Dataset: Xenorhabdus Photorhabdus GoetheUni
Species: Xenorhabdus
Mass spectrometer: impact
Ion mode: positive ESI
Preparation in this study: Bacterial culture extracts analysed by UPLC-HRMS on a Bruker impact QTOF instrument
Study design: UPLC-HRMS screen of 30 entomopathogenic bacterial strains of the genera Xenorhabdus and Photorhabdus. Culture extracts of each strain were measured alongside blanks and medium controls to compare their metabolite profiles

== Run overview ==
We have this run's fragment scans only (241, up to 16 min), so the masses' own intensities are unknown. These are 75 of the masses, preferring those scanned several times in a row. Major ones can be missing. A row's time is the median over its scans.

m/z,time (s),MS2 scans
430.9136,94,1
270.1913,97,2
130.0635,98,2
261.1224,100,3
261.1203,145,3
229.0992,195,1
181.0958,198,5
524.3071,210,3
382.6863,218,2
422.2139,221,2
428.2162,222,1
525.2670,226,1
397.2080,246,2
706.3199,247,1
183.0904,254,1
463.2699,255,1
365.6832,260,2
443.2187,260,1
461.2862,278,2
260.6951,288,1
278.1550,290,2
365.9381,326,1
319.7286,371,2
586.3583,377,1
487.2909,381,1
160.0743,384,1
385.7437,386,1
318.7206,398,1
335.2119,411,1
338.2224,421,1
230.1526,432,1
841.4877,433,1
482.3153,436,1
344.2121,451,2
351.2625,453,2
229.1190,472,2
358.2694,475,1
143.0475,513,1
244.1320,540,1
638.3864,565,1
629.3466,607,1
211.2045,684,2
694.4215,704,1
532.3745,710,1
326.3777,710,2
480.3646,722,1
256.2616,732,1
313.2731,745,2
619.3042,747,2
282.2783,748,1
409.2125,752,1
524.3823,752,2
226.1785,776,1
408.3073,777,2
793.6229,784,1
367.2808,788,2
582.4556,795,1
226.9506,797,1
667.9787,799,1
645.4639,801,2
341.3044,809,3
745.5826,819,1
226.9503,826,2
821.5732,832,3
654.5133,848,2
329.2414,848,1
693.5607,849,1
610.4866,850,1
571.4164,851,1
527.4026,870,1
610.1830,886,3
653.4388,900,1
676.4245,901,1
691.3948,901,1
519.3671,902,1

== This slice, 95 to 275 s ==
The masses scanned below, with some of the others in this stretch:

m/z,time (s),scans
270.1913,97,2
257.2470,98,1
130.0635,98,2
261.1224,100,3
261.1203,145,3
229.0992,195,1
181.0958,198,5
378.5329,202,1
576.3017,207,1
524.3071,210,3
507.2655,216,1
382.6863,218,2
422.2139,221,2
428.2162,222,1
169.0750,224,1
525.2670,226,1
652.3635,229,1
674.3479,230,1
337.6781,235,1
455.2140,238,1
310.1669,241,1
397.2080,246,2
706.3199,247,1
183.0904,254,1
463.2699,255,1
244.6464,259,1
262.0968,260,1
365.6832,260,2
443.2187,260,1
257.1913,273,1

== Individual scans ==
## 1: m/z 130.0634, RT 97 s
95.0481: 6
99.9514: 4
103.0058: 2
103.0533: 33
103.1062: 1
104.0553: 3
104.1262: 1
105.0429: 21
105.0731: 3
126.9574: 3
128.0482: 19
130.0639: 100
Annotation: The ion is C9H8N+. A better scan would help confirm this.

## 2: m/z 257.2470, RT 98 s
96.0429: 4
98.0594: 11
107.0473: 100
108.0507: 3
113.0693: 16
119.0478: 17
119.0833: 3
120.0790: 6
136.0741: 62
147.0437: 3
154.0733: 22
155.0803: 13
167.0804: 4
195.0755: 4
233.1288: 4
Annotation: Best ion formula, uncertain: C16H33O2+. A better scan would help confirm this. Some main peaks are unassigned, so the spectrum may be mixed.

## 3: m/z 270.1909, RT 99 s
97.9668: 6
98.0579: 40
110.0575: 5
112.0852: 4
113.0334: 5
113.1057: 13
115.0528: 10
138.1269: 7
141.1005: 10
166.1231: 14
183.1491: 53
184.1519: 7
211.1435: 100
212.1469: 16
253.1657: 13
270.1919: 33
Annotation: Likely formula C12H23N5O2 ([M+H]+, ion C12H24N5O2+). Estimated probability 0.95.
Ranked candidates for C12H23N5O2 [M+H]+:
cyclo(L-Leu-Arg), CC(C)CC1NC(=O)C(CCCNC(=N)N)NC1=O (44%)
CCC(C)C1NC(=O)C(CCCNC(=N)N)NC1=O (in silico) (7%)
other (49%)
Peaks:
112.0852 C5H10N3+
113.0334 C4H5N2O2+
113.1057 C6H13N2+
115.0528 C9H7+
138.1269 C9H16N+
141.1005 C7H13N2O+
183.1491 C10H19N2O+ (loss of C2H5N3O)
211.1435 C11H19N2O2+ (loss of CH5N3)
253.1657 C12H21N4O2+ (loss of NH3)
270.1919 C12H24N5O2+ (precursor)

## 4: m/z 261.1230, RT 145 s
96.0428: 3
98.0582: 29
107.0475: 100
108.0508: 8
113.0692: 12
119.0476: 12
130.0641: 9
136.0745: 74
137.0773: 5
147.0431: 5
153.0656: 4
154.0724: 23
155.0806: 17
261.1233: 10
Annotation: C14H16N2O3, seen as [M+H]+. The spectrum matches cyclo(tyrosyl-prolyl), O=C1C(Cc2ccc(O)cc2)N=C(O)C2CCCN12 (MSI level 2). No standard was run, so an isomer is possible. Belongs to Organic acids and derivatives / Carboxylic acids and derivatives.
Peaks:
98.0582 C5H8NO+
107.0475 C7H7O+ hydroxybenzyl
113.0692 C5H9N2O+
119.0476 C8H7O+
136.0745 C8H10NO+ tyrosine immonium
147.0431 C9H7O2+
153.0656 C7H9N2O2+
155.0806 C7H11N2O2+
261.1233 C14H17N2O3+ (precursor)

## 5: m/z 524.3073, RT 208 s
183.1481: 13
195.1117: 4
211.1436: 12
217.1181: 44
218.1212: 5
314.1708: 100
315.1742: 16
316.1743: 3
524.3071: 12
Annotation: Likely formula C25H41N5O7 ([M+H]+, ion C25H42N5O7+). Estimated probability 0.98. Likely class: Polypeptides.
Ranked candidates for C25H41N5O7 [M+H]+:
CCC(C)C(NC(=O)C1CCCN1)C(=O)N1CCCC1C(=O)N1CCCC1C(=O)NC(C(=O)O)C(C)O (in silico) (16%)
CC(C)CC(NC(=O)C1CCCN1)C(=O)N1CCCC1C(=O)N1CCCC1C(=O)NC(C(=O)O)C(C)O (in silico) (8%)
other (76%)
Peaks:
183.1481 C10H19N2O+
211.1436 C11H19N2O2+
524.3071 C25H42N5O7+ (precursor)

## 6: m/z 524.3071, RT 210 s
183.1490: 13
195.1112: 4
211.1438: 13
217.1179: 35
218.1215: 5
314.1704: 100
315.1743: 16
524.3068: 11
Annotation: Likely formula C25H41N5O7 ([M+H]+, ion C25H42N5O7+). Estimated probability 0.98. Likely class: Polypeptides.
Ranked candidates for C25H41N5O7 [M+H]+:
CCC(C)C(NC(=O)C1CCCN1)C(=O)N1CCCC1C(=O)N1CCCC1C(=O)NC(C(=O)O)C(C)O (in silico) (16%)
CC(C)CC(NC(=O)C1CCCN1)C(=O)N1CCCC1C(=O)N1CCCC1C(=O)NC(C(=O)O)C(C)O (in silico) (8%)
other (76%)
Peaks:
183.1490 C10H19N2O+
524.3068 C25H42N5O7+ (precursor)

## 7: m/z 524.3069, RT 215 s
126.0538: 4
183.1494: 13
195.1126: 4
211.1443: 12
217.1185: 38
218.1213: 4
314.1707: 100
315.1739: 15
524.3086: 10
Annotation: Likely formula C25H41N5O7 ([M+H]+, ion C25H42N5O7+). Estimated probability 0.99. Likely class: Polypeptides.
Ranked candidates for C25H41N5O7 [M+H]+:
CCC(C)C(NC(=O)C1CCCN1)C(=O)N1CCCC1C(=O)N1CCCC1C(=O)NC(C(=O)O)C(C)O (in silico) (16%)
CC(C)CC(NC(=O)C1CCCN1)C(=O)N1CCCC1C(=O)N1CCCC1C(=O)NC(C(=O)O)C(C)O (in silico) (8%)
other (76%)
Peaks:
183.1494 C10H19N2O+
524.3086 C25H42N5O7+ (precursor)

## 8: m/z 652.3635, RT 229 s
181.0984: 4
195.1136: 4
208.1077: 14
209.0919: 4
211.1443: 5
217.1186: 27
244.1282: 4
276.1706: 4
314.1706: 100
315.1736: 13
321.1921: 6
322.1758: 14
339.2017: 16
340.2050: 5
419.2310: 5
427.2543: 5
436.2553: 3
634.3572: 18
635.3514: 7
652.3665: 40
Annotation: Likely formula C30H49N7O9 ([M+H]+, ion C30H50N7O9+). Estimated probability 0.95. Likely class: Polypeptides.
Ranked candidates for C30H49N7O9 [M+H]+:
CC(C)CC(NC(=O)C1CCCN1C(=O)C(N)CCC(N)=O)C(=O)N1CCCC1C(=O)N1CCCC1C(=O)NC(C(=O)O)C(C)O (in silico) (16%)
other (84%)
Peaks:
419.2310 C19H35N2O8+
652.3665 C30H50N7O9+ (precursor)

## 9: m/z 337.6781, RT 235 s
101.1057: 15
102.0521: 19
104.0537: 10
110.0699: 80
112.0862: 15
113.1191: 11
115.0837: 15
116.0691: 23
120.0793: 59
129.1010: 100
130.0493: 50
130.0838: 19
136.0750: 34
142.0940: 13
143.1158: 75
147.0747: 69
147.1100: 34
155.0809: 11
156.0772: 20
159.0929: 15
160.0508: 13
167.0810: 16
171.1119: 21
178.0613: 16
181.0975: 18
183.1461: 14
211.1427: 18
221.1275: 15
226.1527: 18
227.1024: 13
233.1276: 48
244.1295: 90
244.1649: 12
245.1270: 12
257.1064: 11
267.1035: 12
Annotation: Fragments with one fitting formula: 116.0691 C5H10NO2+, 115.0837 C5H11N2O+, 101.1057 C5H13N2+.

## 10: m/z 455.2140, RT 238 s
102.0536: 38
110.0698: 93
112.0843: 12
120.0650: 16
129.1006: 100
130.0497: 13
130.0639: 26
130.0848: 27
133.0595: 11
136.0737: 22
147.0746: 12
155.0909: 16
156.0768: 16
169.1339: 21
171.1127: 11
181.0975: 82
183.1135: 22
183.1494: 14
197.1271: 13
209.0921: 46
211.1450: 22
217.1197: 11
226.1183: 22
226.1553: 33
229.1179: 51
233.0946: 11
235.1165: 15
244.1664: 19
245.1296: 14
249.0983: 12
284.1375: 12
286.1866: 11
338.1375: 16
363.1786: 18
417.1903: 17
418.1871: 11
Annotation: Likely formula C20H32N4O9 ([M+H-H2O]+, ion C20H31N4O8+). A better scan would help confirm this. Estimated probability 0.79.
Ranked candidates for C20H32N4O9 [M+H-H2O]+:
CC(C)C(NC(=O)C(CCC(=O)O)NC(=O)C1CCCN1C(=O)C(N)CCC(=O)O)C(=O)O (in silico) (13%)
other (87%)
Peaks:
102.0536 C4H8NO2+
110.0698 C5H8N3+
112.0843 C5H10N3+
120.0650 C4H10NO3+
129.1006 C6H13N2O+
130.0497 C5H8NO3+
130.0639 C9H8N+
130.0848 C6H12NO2+
133.0595 C4H9N2O3+
136.0737 C8H10NO+
147.0746 C5H11N2O3+
155.0909 C6H11N4O+
169.1339 C9H17N2O+
171.1127 C8H15N2O2+
181.0975 C14H13+
183.1135 C14H15+
183.1494 C10H19N2O+
197.1271 C10H17N2O2+
211.1450 C16H19+
217.1197 C14H17O2+
233.0946 C17H13O+
244.1664 C16H22NO+
286.1866 C17H24N3O+
417.1903 C17H29N4O8+ (loss of C3H2)

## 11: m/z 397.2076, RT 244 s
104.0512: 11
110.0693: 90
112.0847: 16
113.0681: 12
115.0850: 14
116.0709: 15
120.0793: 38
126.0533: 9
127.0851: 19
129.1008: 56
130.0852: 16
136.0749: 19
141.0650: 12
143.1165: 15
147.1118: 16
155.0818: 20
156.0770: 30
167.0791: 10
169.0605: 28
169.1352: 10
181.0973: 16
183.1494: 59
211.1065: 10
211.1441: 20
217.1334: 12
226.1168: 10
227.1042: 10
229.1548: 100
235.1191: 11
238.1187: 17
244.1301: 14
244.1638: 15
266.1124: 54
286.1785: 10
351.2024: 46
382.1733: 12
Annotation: Likely formula C18H28N4O6 ([M+H]+, ion C18H29N4O6+). Estimated probability 0.72.
Peaks:
110.0693 C5H8N3+
112.0847 C5H10N3+
113.0681 C5H9N2O+
115.0850 C5H11N2O+
116.0709 C5H10NO2+
120.0793 C8H10N+
126.0533 C6H8NO2+
127.0851 C6H11N2O+
129.1008 C6H13N2O+
130.0852 C6H12NO2+
136.0749 C8H10NO+
141.0650 C6H9N2O2+
143.1165 C7H15N2O+
147.1118 C6H15N2O2+
155.0818 C7H11N2O2+
167.0791 C8H11N2O2+
169.0605 C7H9N2O3+
181.0973 C9H13N2O2+
183.1494 C10H19N2O+
211.1065 C10H15N2O3+
217.1334 C13H17N2O+
226.1168 C10H16N3O3+
227.1042 C15H15O2+
244.1301 C15H18NO2+
244.1638 C11H22N3O3+
351.2024 C17H27N4O4+ (loss of CH2O2)

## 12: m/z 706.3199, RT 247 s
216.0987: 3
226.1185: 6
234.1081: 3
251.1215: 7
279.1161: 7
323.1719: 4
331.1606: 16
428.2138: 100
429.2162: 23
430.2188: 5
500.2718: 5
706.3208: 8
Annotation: Likely formula C32H47N7O9S ([M+H]+, ion C32H48N7O9S+). Estimated probability 0.98. Likely class: Polypeptides.
Ranked candidates for C32H47N7O9S [M+H]+:
CSCCC(N)C(=O)NC(Cc1ccccc1)C(=O)N1CCCC1C(=O)N1CCCC1C(=O)NC(CCC(N)=O)C(=O)NC(CO)C(=O)O (in silico) (21%)
other (79%)

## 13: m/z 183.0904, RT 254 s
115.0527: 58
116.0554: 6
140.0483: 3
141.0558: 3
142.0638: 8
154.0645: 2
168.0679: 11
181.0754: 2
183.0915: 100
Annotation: [M+H]+ of Harman (C12H10N2); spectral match. Cc1nccc2c1[nH]c1ccccc12 No standard was run, so an isomer is possible.
Peaks:
115.0527 C9H7+ (loss of C3H4N2)
140.0483 C10H6N+ (loss of C2H5N)
142.0638 C10H8N+ (loss of C2H3N)
154.0645 C11H8N+ (loss of CH3N)
183.0915 C12H11N2+ (precursor)

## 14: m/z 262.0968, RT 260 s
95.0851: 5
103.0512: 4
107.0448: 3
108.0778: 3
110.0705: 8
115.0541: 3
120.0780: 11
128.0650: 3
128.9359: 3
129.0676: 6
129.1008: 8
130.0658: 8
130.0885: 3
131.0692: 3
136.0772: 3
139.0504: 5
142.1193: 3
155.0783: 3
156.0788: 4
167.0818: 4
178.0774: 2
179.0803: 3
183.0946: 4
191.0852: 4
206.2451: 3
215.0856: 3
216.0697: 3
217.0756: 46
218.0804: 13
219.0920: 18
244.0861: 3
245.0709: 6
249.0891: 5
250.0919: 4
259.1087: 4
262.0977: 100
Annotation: Likely formula C16H11N3O ([M+H]+, ion C16H12N3O+). A better scan would help confirm this. Estimated probability 0.91.
Peaks:
115.0541 C9H7+
129.0676 C10H9+
191.0852 C15H11+ (loss of CHN3O)
217.0756 C15H9N2+ (loss of CH3NO)
219.0920 C15H11N2+ (loss of HNCO)
244.0861 C16H10N3+ (loss of H2O)
245.0709 C16H9N2O+ (loss of NH3)
262.0977 C16H12N3O+ (precursor)

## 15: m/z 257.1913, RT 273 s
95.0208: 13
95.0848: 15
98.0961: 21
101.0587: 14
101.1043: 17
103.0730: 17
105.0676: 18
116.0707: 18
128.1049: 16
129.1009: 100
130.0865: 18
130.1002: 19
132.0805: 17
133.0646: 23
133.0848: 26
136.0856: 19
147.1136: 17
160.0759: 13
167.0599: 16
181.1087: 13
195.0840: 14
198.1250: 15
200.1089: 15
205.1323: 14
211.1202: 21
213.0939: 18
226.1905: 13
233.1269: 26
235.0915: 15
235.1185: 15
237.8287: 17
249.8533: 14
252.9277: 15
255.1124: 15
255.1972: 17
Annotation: Possibly a dimer of the ion at 129.1009.

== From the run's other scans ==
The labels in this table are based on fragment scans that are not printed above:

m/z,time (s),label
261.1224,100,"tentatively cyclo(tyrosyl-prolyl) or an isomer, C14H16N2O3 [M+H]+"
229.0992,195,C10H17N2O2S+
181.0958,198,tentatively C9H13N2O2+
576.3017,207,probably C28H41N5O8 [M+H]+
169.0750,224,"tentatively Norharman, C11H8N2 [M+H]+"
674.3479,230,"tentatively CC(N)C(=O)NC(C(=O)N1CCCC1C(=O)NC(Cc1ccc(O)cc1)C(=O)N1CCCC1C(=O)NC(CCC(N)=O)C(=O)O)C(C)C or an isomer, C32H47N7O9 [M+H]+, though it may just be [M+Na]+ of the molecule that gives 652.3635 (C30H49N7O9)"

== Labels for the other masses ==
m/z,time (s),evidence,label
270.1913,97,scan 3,probably C12H23N5O2 [M+H]+
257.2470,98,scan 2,tentatively C16H33O2+ (the spectrum may be mixed)
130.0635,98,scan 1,probably C9H8N+
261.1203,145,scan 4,"putatively cyclo(tyrosyl-prolyl), C14H16N2O3 [M+H]+"
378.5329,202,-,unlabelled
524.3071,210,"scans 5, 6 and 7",probably C25H41N5O7 [M+H]+
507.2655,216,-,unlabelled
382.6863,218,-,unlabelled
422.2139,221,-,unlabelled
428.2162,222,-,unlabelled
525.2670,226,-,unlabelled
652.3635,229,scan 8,probably C30H49N7O9 [M+H]+
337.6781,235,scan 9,unlabelled
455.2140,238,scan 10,probably C20H32N4O9 [M+H-H2O]+
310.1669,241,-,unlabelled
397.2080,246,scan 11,probably C18H28N4O6 [M+H]+
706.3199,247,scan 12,probably C32H47N7O9S [M+H]+
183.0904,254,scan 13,"putatively Harman, C12H10N2 [M+H]+"
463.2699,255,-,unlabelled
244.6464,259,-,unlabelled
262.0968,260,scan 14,probably C16H11N3O [M+H]+
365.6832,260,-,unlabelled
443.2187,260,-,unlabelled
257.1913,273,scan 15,unlabelled